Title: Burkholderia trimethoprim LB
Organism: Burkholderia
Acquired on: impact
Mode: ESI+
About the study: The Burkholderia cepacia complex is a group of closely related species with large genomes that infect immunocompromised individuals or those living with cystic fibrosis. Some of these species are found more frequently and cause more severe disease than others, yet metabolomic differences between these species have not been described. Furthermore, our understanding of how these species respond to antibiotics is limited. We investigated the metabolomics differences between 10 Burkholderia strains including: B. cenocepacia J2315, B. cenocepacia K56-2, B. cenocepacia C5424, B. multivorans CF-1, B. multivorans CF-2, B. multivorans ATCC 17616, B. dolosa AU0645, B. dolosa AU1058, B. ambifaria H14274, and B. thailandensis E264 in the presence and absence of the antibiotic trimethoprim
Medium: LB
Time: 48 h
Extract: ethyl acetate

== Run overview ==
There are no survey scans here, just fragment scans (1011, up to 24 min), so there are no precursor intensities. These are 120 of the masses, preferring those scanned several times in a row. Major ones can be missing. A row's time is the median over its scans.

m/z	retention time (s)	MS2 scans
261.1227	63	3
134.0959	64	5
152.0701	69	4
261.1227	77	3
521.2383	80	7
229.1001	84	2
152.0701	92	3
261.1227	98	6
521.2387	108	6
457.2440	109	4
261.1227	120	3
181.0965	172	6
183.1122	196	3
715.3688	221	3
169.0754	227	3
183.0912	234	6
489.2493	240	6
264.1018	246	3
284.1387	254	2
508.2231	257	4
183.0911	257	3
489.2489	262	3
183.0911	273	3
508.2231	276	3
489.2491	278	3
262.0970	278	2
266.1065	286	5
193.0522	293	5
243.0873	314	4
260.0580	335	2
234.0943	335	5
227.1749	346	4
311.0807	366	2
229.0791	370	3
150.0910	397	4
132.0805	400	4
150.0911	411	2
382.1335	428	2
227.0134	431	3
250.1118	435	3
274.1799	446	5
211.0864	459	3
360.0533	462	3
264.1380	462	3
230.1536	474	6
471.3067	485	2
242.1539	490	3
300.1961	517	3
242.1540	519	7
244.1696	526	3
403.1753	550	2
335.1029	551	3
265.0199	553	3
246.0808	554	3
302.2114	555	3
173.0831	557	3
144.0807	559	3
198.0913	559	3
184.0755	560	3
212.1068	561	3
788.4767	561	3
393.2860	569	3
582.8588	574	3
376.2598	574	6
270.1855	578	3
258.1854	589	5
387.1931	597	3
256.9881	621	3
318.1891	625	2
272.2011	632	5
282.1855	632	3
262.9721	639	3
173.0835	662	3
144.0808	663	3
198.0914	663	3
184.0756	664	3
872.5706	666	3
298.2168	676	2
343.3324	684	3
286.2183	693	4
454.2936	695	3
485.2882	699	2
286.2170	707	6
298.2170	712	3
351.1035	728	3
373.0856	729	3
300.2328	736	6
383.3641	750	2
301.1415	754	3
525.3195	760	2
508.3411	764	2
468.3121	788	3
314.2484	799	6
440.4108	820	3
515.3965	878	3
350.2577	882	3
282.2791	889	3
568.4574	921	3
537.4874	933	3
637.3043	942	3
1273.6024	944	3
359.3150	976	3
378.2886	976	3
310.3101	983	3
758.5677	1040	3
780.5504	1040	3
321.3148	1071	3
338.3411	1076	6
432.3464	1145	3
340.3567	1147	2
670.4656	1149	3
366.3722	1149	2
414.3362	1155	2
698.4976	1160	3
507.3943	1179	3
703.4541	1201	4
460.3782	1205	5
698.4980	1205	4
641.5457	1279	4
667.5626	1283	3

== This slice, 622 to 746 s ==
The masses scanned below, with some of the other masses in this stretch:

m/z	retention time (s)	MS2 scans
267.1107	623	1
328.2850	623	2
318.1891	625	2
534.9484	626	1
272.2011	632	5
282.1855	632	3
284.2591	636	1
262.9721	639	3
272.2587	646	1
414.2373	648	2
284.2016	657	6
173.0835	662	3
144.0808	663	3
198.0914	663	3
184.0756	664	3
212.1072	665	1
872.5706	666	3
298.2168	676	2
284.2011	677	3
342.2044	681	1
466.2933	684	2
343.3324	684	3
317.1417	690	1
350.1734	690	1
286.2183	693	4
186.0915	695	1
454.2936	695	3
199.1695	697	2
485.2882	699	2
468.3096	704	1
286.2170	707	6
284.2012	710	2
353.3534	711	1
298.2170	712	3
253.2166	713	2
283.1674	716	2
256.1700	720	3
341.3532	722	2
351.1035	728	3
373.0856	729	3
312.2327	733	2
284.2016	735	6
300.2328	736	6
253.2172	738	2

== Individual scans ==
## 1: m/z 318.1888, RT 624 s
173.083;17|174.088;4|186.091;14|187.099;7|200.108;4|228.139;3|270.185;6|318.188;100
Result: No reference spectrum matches. Candidate ion formulas, none certain: C19H28NOS+, score 0.44; C15H28NO6+, score 0.11. Mass differences fit CH4S to 270.185.

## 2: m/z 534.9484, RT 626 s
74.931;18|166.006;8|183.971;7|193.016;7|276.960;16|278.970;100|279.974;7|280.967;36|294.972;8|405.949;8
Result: Likely inorganic or metal-containing ion. Estimated probability 0.80.

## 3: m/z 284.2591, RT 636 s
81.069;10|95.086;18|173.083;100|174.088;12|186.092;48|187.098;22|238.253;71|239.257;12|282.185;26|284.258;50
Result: C17H34NO2+; most likely C17H33NO2 as [M+H]+. No structure assigned.

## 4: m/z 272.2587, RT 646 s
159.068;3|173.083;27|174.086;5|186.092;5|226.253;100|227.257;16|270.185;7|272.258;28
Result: C16H34NO2+; most likely C16H33NO2 as [M+H]+. No structure assigned. This scan alone may not settle the call. Estimated probability 0.82.
Chance of each structure for C16H33NO2 [M+H]+: 2-aminohexadecanoic acid, CCCCCCCCCCCCCCC(N)C(=O)O: 0.15 | something else: 0.85
Peak assignments: 226.253 C15H32N+ (loss of CH2O2) | 272.258 C16H34NO2+ precursor

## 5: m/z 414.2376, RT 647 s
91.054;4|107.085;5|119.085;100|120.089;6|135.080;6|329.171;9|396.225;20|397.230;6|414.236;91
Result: Best ion formula, uncertain: C21H33N3NaO4+. Another ion of the same compound would help confirm this. Estimated probability 0.64.
Peak assignments: 107.085 C8H11+ | 119.085 C9H11+ | 135.080 C9H11O+ | 329.171 C18H26NaO4+ (loss of C3H7N3) | 396.225 C21H31N3NaO3+ (loss of H2O) | 414.236 C21H33N3NaO4+ precursor

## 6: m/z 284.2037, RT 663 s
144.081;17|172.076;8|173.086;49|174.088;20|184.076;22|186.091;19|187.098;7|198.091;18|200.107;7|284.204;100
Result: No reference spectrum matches. No confident formula.

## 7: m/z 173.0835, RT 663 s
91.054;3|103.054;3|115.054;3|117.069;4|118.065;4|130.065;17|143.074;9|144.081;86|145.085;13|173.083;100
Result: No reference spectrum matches. No confident formula. Mass differences fit CH2O to 143.074. Fragments with one fitting formula: 144.081 C10H10N+, 130.065 C9H8N+, 118.065 C8H8N+. Possible markers: 130.065 (indole methylene).

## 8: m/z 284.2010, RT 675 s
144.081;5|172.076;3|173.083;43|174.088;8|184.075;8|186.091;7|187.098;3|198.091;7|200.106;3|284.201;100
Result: Tentatively 3-methyl-2-[(E)-non-2-enyl]-1H-quinolin-4-one, CCCCCCC=CCc1[nH]c2ccccc2c(=O)c1C (C19H25NO, [M+H]+). Estimated probability 0.62. Likely class: Quinolines and derivatives.
Chance of each structure for C19H25NO [M+H]+: 3-methyl-2-[(E)-non-2-enyl]-1H-quinolin-4-one, CCCCCCC=CCc1[nH]c2ccccc2c(=O)c1C: 0.62 | 2-methyl-3-[(Z)-non-2-enyl]-1H-quinolin-4-one, CCCCCCC=CCc1c(C)[nH]c2ccccc2c1=O: 0.06 | something else: 0.32
Peak assignments: 144.081 C10H10N+ | 172.076 C11H10NO+ | 184.075 C12H10NO+ | 186.091 C12H12NO+ (loss of C7H14) | 198.091 C13H12NO+ (loss of C6H14) | 200.106 C13H14NO+ (loss of C6H12) | 284.201 C19H26NO+ precursor

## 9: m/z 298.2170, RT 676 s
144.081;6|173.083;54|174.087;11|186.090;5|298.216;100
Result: C20H28NO+; most likely C20H27NO as [M+H]+. No structure assigned. Estimated probability 0.97.
Chance of each structure for C20H27NO [M+H]+: 2-[(Z)-dec-3-enyl]-1-methylquinolin-4-one, CCCCCCC=CCCc1cc(=O)c2ccccc2n1C: 0.09 | 3-ethyl-2-non-2-enyl-1H-quinolin-4-one, CCCCCCC=CCc1[nH]c2ccccc2c(=O)c1CC: 0.06 | 2-dec-2-enyl-3-methyl-1H-quinolin-4-one, CCCCCCCC=CCc1[nH]c2ccccc2c(=O)c1C (in silico): 0.04 | something else: 0.81
Peak assignments: 144.081 C10H10N+ | 186.090 C12H12NO+ | 298.216 C20H28NO+ precursor

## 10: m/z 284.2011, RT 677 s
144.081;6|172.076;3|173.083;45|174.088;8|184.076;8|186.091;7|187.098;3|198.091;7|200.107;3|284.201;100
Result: Tentatively 3-methyl-2-[(E)-non-2-enyl]-1H-quinolin-4-one, CCCCCCC=CCc1[nH]c2ccccc2c(=O)c1C (C19H25NO, [M+H]+). Estimated probability 0.62.
Chance of each structure for C19H25NO [M+H]+: 3-methyl-2-[(E)-non-2-enyl]-1H-quinolin-4-one, CCCCCCC=CCc1[nH]c2ccccc2c(=O)c1C: 0.62 | 2-methyl-3-[(Z)-non-2-enyl]-1H-quinolin-4-one, CCCCCCC=CCc1c(C)[nH]c2ccccc2c1=O: 0.06 | something else: 0.32
Peak assignments: 144.081 C10H10N+ | 172.076 C11H10NO+ | 184.076 C12H10NO+ | 186.091 C12H12NO+ (loss of C7H14) | 198.091 C13H12NO+ (loss of C6H14) | 200.107 C13H14NO+ (loss of C6H12) | 284.201 C19H26NO+ precursor

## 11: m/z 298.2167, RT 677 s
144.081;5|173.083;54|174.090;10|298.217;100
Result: C20H28NO+; most likely C20H27NO as [M+H]+. No structure assigned. Estimated probability 0.76.
Chance of each structure for C20H27NO [M+H]+: 3-ethyl-2-[(E)-non-2-enyl]-3H-quinolin-4-one, CCCCCCC=CCC1=Nc2ccccc2C(=O)C1CC: 0.12 | 2-[(Z)-dec-3-enyl]-1-methylquinolin-4-one, CCCCCCC=CCCc1cc(=O)c2ccccc2n1C: 0.05 | 3-[(3R)-3,7-dimethyloct-6-enyl]-2-methyl-1H-quinolin-4-one, CC(C)=CCCC(C)CCc1c(C)[nH]c2ccccc2c1=O: 0.05 | something else: 0.78
Peak assignments: 144.081 C10H10N+ | 298.217 C20H28NO+ precursor

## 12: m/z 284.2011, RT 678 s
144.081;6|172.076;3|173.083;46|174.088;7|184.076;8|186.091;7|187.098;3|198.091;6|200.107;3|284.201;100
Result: Tentatively 3-methyl-2-[(E)-non-2-enyl]-1H-quinolin-4-one, CCCCCCC=CCc1[nH]c2ccccc2c(=O)c1C (C19H25NO, [M+H]+). Estimated probability 0.62.
Chance of each structure for C19H25NO [M+H]+: 3-methyl-2-[(E)-non-2-enyl]-1H-quinolin-4-one, CCCCCCC=CCc1[nH]c2ccccc2c(=O)c1C: 0.62 | 2-methyl-3-[(Z)-non-2-enyl]-1H-quinolin-4-one, CCCCCCC=CCc1c(C)[nH]c2ccccc2c1=O: 0.06 | something else: 0.32
Peak assignments: 144.081 C10H10N+ | 172.076 C11H10NO+ | 184.076 C12H10NO+ | 186.091 C12H12NO+ (loss of C7H14) | 198.091 C13H12NO+ (loss of C6H14) | 200.107 C13H14NO+ (loss of C6H12) | 284.201 C19H26NO+ precursor

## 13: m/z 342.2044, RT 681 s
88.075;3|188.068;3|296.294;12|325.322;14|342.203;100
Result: Best ion formula, uncertain: C19H29NNaO3+.

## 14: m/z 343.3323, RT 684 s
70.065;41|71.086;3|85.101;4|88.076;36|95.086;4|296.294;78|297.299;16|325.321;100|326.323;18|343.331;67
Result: C20H43N2O2+; most likely C20H42N2O2 as [M+H]+. No structure assigned. Estimated probability 0.94.
Peak assignments: 70.065 C4H8N+ | 88.076 C4H10NO+ | 95.086 C7H11+ | 296.294 C19H38NO+ (loss of CH5NO) | 325.321 C20H41N2O+ (loss of H2O) | 343.331 C20H43N2O2+ precursor

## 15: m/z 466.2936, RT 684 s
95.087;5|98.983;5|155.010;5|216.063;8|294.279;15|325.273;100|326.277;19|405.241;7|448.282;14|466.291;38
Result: lysophosphatidylethanolamine; LPE 17:1; C22H44NO7P; [M+H]+.
Peak assignments: 95.087 C7H11+ | 98.983 H4O4P+ | 155.010 C3H8O5P+ | 294.279 C19H36NO+ | 325.273 C20H37O3+ | 405.241 C20H38O6P+ (loss of C2H7NO) | 448.282 C22H43NO6P+ (loss of H2O) | 466.291 C22H45NO7P+ precursor

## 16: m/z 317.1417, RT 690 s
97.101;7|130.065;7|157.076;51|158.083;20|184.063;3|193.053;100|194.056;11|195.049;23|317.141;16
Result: C18H22ClN2O+; most likely C18H21ClN2O as [M+H]+. No structure assigned. Estimated probability 0.97.
Chance of each structure for C18H21ClN2O [M+H]+: Cc1cc(Cl)c(NC(=O)CC2CCCCC2)c2cccnc12 (in silico): 0.14 | something else: 0.86
Peak assignments: 97.101 C7H13+ | 130.065 C9H8N+ | 157.076 C10H9N2+ | 193.053 C10H10ClN2+ | 317.141 C18H22ClN2O+ precursor

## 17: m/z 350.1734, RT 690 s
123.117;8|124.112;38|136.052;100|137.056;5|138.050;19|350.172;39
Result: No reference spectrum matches. No confident formula. Fragments with one fitting formula: 124.112 C8H14N+, 123.117 C9H15+.

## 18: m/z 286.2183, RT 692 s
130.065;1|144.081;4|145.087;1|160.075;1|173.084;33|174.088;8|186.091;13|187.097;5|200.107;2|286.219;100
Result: Putatively 1-Methyl-2-nonylquinolin-4(1H)-one (C19H27NO, [M+H]+): CCCCCCCCCc1cc(=O)c2ccccc2n1C.
Peak assignments: 130.065 C9H8N+ | 144.081 C10H10N+ | 160.075 C10H10NO+ | 186.091 C12H12NO+ | 200.107 C13H14NO+ (loss of C6H14) | 286.219 C19H28NO+ precursor

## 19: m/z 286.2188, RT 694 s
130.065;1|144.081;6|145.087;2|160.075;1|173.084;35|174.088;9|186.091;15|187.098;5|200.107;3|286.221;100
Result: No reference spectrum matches. Candidate ion formulas, none certain: C19H28NO+, score 0.50. Fragments with one fitting formula: 144.081 C10H10N+.

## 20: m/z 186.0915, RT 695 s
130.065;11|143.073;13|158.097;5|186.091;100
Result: C12H12NO+; most likely C12H11NO as [M+H]+. No structure assigned. Estimated probability 0.78.
Chance of each structure for C12H11NO [M+H]+: 1,2,3,4-tetrahydrocyclopenta[b]quinolin-9-one, O=c1c2c([nH]c3ccccc13)CCC2: 0.12 | something else: 0.88
Peak assignments: 130.065 C9H8N+ (loss of C3H4O) | 158.097 C11H12N+ (loss of CO) | 186.091 C12H12NO+ precursor

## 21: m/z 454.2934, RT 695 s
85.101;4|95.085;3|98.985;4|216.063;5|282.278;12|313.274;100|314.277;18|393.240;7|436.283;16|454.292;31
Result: Fragments are those of a lysophosphatidylethanolamine. Mass fits LPE 16:0, C21H44NO7P, as [M+H]+.
Peak assignments: 85.101 C6H13+ | 216.063 C5H15NO6P+ | 282.278 C18H36NO+ | 313.274 C19H37O3+ | 393.240 C19H38O6P+ (loss of C2H7NO) | 436.283 C21H43NO6P+ (loss of H2O) | 454.292 C21H45NO7P+ precursor

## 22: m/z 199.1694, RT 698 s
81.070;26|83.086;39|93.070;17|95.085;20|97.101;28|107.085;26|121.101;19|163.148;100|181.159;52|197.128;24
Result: [M+H]+ of C12H22O2, probably 5-Dodecanolide, CCCCCCCC1CCCC(=O)O1. Estimated probability 0.71.
Chance of each structure for C12H22O2 [M+H]+: 5-Dodecanolide, CCCCCCCC1CCCC(=O)O1: 0.71 | gamma-Dodecalactone, CCCCCCCCC1CCC(=O)O1: 0.05 | 7-Hexyloxepan-2-one, CCCCCCC1CCCCC(=O)O1: 0.05 | something else: 0.19
Peak assignments: 81.070 C6H9+ | 83.086 C6H11+ | 93.070 C7H9+ | 95.085 C7H11+ | 97.101 C7H13+ | 107.085 C8H11+ | 121.101 C9H13+ | 163.148 C12H19+ (loss of 2 H2O) | 181.159 C12H21O+ (loss of H2O)

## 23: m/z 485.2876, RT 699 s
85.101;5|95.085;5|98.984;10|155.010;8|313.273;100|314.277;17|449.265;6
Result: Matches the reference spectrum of LPG 16:0: C22H45O9P, ion [M+H]+. Branching and the place of the chain on the backbone are not determined.
Peak assignments: 155.010 C3H8O5P+ | 313.273 C19H37O3+ | 449.265 C22H42O7P+ (loss of 2 H2O)

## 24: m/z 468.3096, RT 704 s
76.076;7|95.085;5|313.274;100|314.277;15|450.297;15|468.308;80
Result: Composition C22H47NO7P+; not identified further. Estimated probability 0.99.
Peak assignments: 76.076 C3H10NO+ | 95.085 C7H11+ | 313.274 C19H37O3+ | 450.297 C22H45NO6P+ (loss of H2O) | 468.308 C22H47NO7P+ precursor

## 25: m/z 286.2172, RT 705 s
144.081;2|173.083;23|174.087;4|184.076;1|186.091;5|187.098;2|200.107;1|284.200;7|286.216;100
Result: [M+H]+ of C19H27NO, probably HMNQ, CCCCCCCCCc1[nH]c2ccccc2c(=O)c1C. Estimated probability 0.81.
Chance of each structure for C19H27NO [M+H]+: HMNQ, CCCCCCCCCc1[nH]c2ccccc2c(=O)c1C: 0.81 | something else: 0.19
Peak assignments: 144.081 C10H10N+ | 186.091 C12H12NO+ | 200.107 C13H14NO+ (loss of C6H14) | 286.216 C19H28NO+ precursor

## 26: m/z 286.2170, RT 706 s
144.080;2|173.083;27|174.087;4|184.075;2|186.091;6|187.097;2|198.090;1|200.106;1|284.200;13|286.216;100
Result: [M+H]+ of C19H27NO, probably HMNQ, CCCCCCCCCc1[nH]c2ccccc2c(=O)c1C. Estimated probability 0.78. Likely class: Quinolines and derivatives.
Chance of each structure for C19H27NO [M+H]+: HMNQ, CCCCCCCCCc1[nH]c2ccccc2c(=O)c1C: 0.78 | 3-methyl-2-nonan-5-yl-1H-quinolin-4-one, CCCCC(CCCC)c1[nH]c2ccccc2c(=O)c1C: 0.05 | something else: 0.17
Peak assignments: 144.080 C10H10N+ | 186.091 C12H12NO+ | 200.106 C13H14NO+ (loss of C6H14) | 286.216 C19H28NO+ precursor

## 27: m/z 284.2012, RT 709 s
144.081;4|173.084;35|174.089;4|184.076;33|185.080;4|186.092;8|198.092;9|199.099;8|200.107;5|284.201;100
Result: Formula C19H25NO ([M+H]+), rings plus double bonds: 8. No structure assigned.
Peak assignments: 144.081 C10H10N+ | 184.076 C12H10NO+ | 186.092 C12H12NO+ (loss of C7H14) | 198.092 C13H12NO+ (loss of C6H14) | 200.107 C13H14NO+ (loss of C6H12) | 284.201 C19H26NO+ precursor

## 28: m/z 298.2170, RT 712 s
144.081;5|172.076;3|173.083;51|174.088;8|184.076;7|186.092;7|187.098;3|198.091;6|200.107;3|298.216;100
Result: C20H28NO+; most likely C20H27NO as [M+H]+. No structure assigned. Estimated probability 0.97. Likely class: Quinolines and derivatives.
Chance of each structure for C20H27NO [M+H]+: 2-dec-2-enyl-3-methyl-1H-quinolin-4-one, CCCCCCCC=CCc1[nH]c2ccccc2c(=O)c1C (in silico): 0.08 | 3-ethyl-2-non-2-enyl-1H-quinolin-4-one, CCCCCCC=CCc1[nH]c2ccccc2c(=O)c1CC: 0.07 | 1,3-dimethyl-2-[(E)-non-2-enyl]quinolin-4-one, CCCCCCC=CCc1c(C)c(=O)c2ccccc2n1C: 0.04 | something else: 0.81
Peak assignments: 144.081 C10H10N+ | 172.076 C11H10NO+ | 184.076 C12H10NO+ | 186.092 C12H12NO+ | 198.091 C13H12NO+ | 200.107 C13H14NO+ (loss of C7H14) | 298.216 C20H28NO+ precursor

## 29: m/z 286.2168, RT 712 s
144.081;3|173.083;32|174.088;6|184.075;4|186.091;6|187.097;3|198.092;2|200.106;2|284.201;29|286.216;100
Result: [M+H]+ of C19H27NO, probably HMNQ, CCCCCCCCCc1[nH]c2ccccc2c(=O)c1C. Estimated probability 0.78. Likely class: Quinolines and derivatives.
Chance of each structure for C19H27NO [M+H]+: HMNQ, CCCCCCCCCc1[nH]c2ccccc2c(=O)c1C: 0.78 | 3-methyl-2-nonan-5-yl-1H-quinolin-4-one, CCCCC(CCCC)c1[nH]c2ccccc2c(=O)c1C: 0.05 | something else: 0.17
Peak assignments: 144.081 C10H10N+ | 186.091 C12H12NO+ | 200.106 C13H14NO+ (loss of C6H14) | 286.216 C19H28NO+ precursor

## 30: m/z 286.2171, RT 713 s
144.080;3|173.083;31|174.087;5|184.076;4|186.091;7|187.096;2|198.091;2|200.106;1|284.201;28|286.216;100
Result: [M+H]+ of C19H27NO, probably HMNQ, CCCCCCCCCc1[nH]c2ccccc2c(=O)c1C. Estimated probability 0.78.
Chance of each structure for C19H27NO [M+H]+: HMNQ, CCCCCCCCCc1[nH]c2ccccc2c(=O)c1C: 0.78 | 3-methyl-2-nonan-5-yl-1H-quinolin-4-one, CCCCC(CCCC)c1[nH]c2ccccc2c(=O)c1C: 0.05 | something else: 0.17
Peak assignments: 144.080 C10H10N+ | 186.091 C12H12NO+ | 200.106 C13H14NO+ (loss of C6H14) | 286.216 C19H28NO+ precursor

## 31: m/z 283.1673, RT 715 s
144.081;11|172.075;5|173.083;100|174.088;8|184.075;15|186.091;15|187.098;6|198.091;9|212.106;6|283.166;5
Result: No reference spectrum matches. No confident formula.

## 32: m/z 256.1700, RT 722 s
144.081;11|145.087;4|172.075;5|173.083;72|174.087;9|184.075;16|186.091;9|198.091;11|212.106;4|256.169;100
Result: Level 2: 2-(2-Heptenyl)-3-methyl-4-quinolinol | C17H21NO | [M+H]+ | CCCCC=CCc1[nH]c2ccccc2c(=O)c1C.
Peak assignments: 144.081 C10H10N+ | 172.075 C11H10NO+ (loss of C6H12) | 184.075 C12H10NO+ (loss of C5H12) | 186.091 C12H12NO+ (loss of C5H10) | 198.091 C13H12NO+ (loss of C4H10) | 212.106 C14H14NO+ (loss of C3H8) | 256.169 C17H22NO+ precursor

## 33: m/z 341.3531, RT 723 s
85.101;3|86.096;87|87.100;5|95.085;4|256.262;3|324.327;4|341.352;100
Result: C21H45N2O+; most likely C21H44N2O as [M+H]+. No structure assigned. Estimated probability 0.99.
Chance of each structure for C21H44N2O [M+H]+: N-(5-aminopentyl)hexadecanamide, CCCCCCCCCCCCCCCC(=O)NCCCCCN (in silico): 0.11 | something else: 0.89
Peak assignments: 86.096 C5H12N+ | 95.085 C7H11+ | 324.327 C21H42NO+ (loss of NH3) | 341.352 C21H45N2O+ precursor

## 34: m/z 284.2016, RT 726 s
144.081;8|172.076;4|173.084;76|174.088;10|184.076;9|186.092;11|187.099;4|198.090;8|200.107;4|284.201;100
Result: Tentatively 3-methyl-2-[(E)-non-2-enyl]-1H-quinolin-4-one, CCCCCCC=CCc1[nH]c2ccccc2c(=O)c1C (C19H25NO, [M+H]+). Estimated probability 0.62. Likely class: Quinolines and derivatives.
Chance of each structure for C19H25NO [M+H]+: 3-methyl-2-[(E)-non-2-enyl]-1H-quinolin-4-one, CCCCCCC=CCc1[nH]c2ccccc2c(=O)c1C: 0.62 | 2-methyl-3-[(Z)-non-2-enyl]-1H-quinolin-4-one, CCCCCCC=CCc1c(C)[nH]c2ccccc2c1=O: 0.06 | something else: 0.32
Peak assignments: 144.081 C10H10N+ | 172.076 C11H10NO+ | 184.076 C12H10NO+ | 186.092 C12H12NO+ (loss of C7H14) | 198.090 C13H12NO+ (loss of C6H14) | 200.107 C13H14NO+ (loss of C6H12) | 284.201 C19H26NO+ precursor

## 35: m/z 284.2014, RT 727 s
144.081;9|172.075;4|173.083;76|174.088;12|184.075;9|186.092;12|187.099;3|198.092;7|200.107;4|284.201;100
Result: Tentatively 3-methyl-2-[(E)-non-2-enyl]-1H-quinolin-4-one, CCCCCCC=CCc1[nH]c2ccccc2c(=O)c1C (C19H25NO, [M+H]+). Estimated probability 0.62.
Chance of each structure for C19H25NO [M+H]+: 3-methyl-2-[(E)-non-2-enyl]-1H-quinolin-4-one, CCCCCCC=CCc1[nH]c2ccccc2c(=O)c1C: 0.62 | 2-methyl-3-[(Z)-non-2-enyl]-1H-quinolin-4-one, CCCCCCC=CCc1c(C)[nH]c2ccccc2c1=O: 0.06 | something else: 0.32
Peak assignments: 144.081 C10H10N+ | 172.075 C11H10NO+ | 184.075 C12H10NO+ | 186.092 C12H12NO+ (loss of C7H14) | 198.092 C13H12NO+ (loss of C6H14) | 200.107 C13H14NO+ (loss of C6H12) | 284.201 C19H26NO+ precursor

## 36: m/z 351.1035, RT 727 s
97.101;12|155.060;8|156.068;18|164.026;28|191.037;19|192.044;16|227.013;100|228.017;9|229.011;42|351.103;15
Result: Best ion formula, uncertain: C18H21Cl2N2O+. Estimated probability 0.62.
Peak assignments: 97.101 C7H13+ | 155.060 C10H7N2+ | 164.026 C9H7ClN+ | 191.037 C10H8ClN2+ | 227.013 C10H9Cl2N2+ | 351.103 C18H21Cl2N2O+ precursor

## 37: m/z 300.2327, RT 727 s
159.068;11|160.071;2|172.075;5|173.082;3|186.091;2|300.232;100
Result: Tentatively 2-Undecyl-4(1H)-quinolinone, CCCCCCCCCCCc1cc(=O)c2ccccc2[nH]1 or a related isomer (C20H29NO, [M+H]+). Estimated probability 0.51.
Chance of each structure for C20H29NO [M+H]+: 2-Undecyl-4(1H)-quinolinone, CCCCCCCCCCCc1cc(=O)c2ccccc2[nH]1: 0.48 | something else: 0.52
Peak assignments: 172.075 C11H10NO+ | 186.091 C12H12NO+ | 300.232 C20H30NO+ precursor

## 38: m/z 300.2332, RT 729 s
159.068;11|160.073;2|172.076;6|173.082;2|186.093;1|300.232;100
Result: Tentatively 2-Undecyl-4(1H)-quinolinone, CCCCCCCCCCCc1cc(=O)c2ccccc2[nH]1 or a related isomer (C20H29NO, [M+H]+). Estimated probability 0.51.
Chance of each structure for C20H29NO [M+H]+: 2-Undecyl-4(1H)-quinolinone, CCCCCCCCCCCc1cc(=O)c2ccccc2[nH]1: 0.48 | something else: 0.52
Peak assignments: 172.076 C11H10NO+ | 300.232 C20H30NO+ precursor

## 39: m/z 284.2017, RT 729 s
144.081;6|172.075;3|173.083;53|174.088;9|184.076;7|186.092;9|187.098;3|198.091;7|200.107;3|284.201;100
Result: Tentatively 3-methyl-2-[(E)-non-2-enyl]-1H-quinolin-4-one, CCCCCCC=CCc1[nH]c2ccccc2c(=O)c1C (C19H25NO, [M+H]+). Estimated probability 0.62.
Chance of each structure for C19H25NO [M+H]+: 3-methyl-2-[(E)-non-2-enyl]-1H-quinolin-4-one, CCCCCCC=CCc1[nH]c2ccccc2c(=O)c1C: 0.62 | 2-methyl-3-[(Z)-non-2-enyl]-1H-quinolin-4-one, CCCCCCC=CCc1c(C)[nH]c2ccccc2c1=O: 0.06 | something else: 0.32
Peak assignments: 144.081 C10H10N+ | 172.075 C11H10NO+ | 184.076 C12H10NO+ | 186.092 C12H12NO+ (loss of C7H14) | 198.091 C13H12NO+ (loss of C6H14) | 200.107 C13H14NO+ (loss of C6H12) | 284.201 C19H26NO+ precursor

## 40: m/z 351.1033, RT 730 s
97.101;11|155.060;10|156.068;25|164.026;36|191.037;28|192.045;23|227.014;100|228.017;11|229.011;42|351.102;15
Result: Best ion formula, uncertain: C18H21Cl2N2O+. Estimated probability 0.62.
Peak assignments: 97.101 C7H13+ | 164.026 C9H7ClN+ | 227.014 C10H9Cl2N2+ | 351.102 C18H21Cl2N2O+ precursor

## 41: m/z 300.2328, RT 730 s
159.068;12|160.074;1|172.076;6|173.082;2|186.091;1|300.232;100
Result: Tentatively 2-Undecyl-4(1H)-quinolinone, CCCCCCCCCCCc1cc(=O)c2ccccc2[nH]1 or a related isomer (C20H29NO, [M+H]+). Estimated probability 0.51.
Chance of each structure for C20H29NO [M+H]+: 2-Undecyl-4(1H)-quinolinone, CCCCCCCCCCCc1cc(=O)c2ccccc2[nH]1: 0.48 | something else: 0.52
Peak assignments: 160.074 C10H10NO+ | 172.076 C11H10NO+ | 186.091 C12H12NO+ | 300.232 C20H30NO+ precursor

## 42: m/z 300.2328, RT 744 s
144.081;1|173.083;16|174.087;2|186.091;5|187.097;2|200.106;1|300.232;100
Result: C20H30NO+; most likely C20H29NO as [M+H]+. No structure assigned. Estimated probability 0.99.
Chance of each structure for C20H29NO [M+H]+: 1-methyl-2-n-decylquinolin-4(1h)-one, CCCCCCCCCCc1cc(=O)c2ccccc2n1C: 0.14 | something else: 0.86
Peak assignments: 144.081 C10H10N+ | 186.091 C12H12NO+ | 200.106 C13H14NO+ | 300.232 C20H30NO+ precursor

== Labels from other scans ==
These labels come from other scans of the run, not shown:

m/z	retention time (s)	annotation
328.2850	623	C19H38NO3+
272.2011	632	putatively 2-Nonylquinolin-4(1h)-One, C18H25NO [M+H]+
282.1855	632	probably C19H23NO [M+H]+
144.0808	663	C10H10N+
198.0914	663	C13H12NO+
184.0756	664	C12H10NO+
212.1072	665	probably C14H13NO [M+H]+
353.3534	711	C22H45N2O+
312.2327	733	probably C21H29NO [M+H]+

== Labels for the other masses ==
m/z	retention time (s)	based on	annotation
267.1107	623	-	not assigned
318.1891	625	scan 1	not assigned
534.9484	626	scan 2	probably an inorganic or metal-containing ion
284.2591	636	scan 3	probably C17H33NO2 [M+H]+
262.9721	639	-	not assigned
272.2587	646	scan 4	probably C16H33NO2 [M+H]+
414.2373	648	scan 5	tentatively C21H33N3NaO4+
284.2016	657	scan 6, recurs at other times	not assigned (perhaps background, or a peak's tail)
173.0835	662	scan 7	not assigned
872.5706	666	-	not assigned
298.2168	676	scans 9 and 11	probably C20H27NO [M+H]+
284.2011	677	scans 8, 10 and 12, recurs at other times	tentatively 3-methyl-2-[(E)-non-2-enyl]-1H-quinolin-4-one, C19H25NO [M+H]+ (perhaps background, or a peak's tail)
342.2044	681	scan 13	tentatively C19H29NNaO3+
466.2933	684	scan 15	LPE 17:1, C22H44NO7P [M+H]+
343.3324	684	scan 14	probably C20H42N2O2 [M+H]+
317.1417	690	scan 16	probably C18H21ClN2O [M+H]+
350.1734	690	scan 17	not assigned
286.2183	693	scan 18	putatively 1-Methyl-2-nonylquinolin-4(1H)-one, C19H27NO [M+H]+
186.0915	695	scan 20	probably C12H11NO [M+H]+
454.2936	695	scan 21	LPE 16:0, C21H44NO7P [M+H]+
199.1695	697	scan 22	likely 5-Dodecanolide, C12H22O2 [M+H]+
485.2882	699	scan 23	putatively LPG 16:0, C22H45O9P [M+H]+
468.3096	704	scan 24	C22H47NO7P+
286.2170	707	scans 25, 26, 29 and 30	likely HMNQ, C19H27NO [M+H]+
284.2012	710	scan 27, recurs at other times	probably C19H25NO [M+H]+ (perhaps background, or a peak's tail)
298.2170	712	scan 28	probably C20H27NO [M+H]+
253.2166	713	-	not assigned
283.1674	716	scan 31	not assigned
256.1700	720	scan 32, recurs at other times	putatively 2-(2-Heptenyl)-3-methyl-4-quinolinol, C17H21NO [M+H]+ (perhaps background, or a peak's tail)
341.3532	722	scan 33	probably C21H44N2O [M+H]+
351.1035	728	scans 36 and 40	tentatively C18H21Cl2N2O+
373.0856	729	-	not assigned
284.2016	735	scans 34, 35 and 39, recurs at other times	tentatively 3-methyl-2-[(E)-non-2-enyl]-1H-quinolin-4-one, C19H25NO [M+H]+ (perhaps background, or a peak's tail)
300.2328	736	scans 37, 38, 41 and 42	tentatively 2-Undecyl-4(1H)-quinolinone or an isomer, C20H29NO [M+H]+
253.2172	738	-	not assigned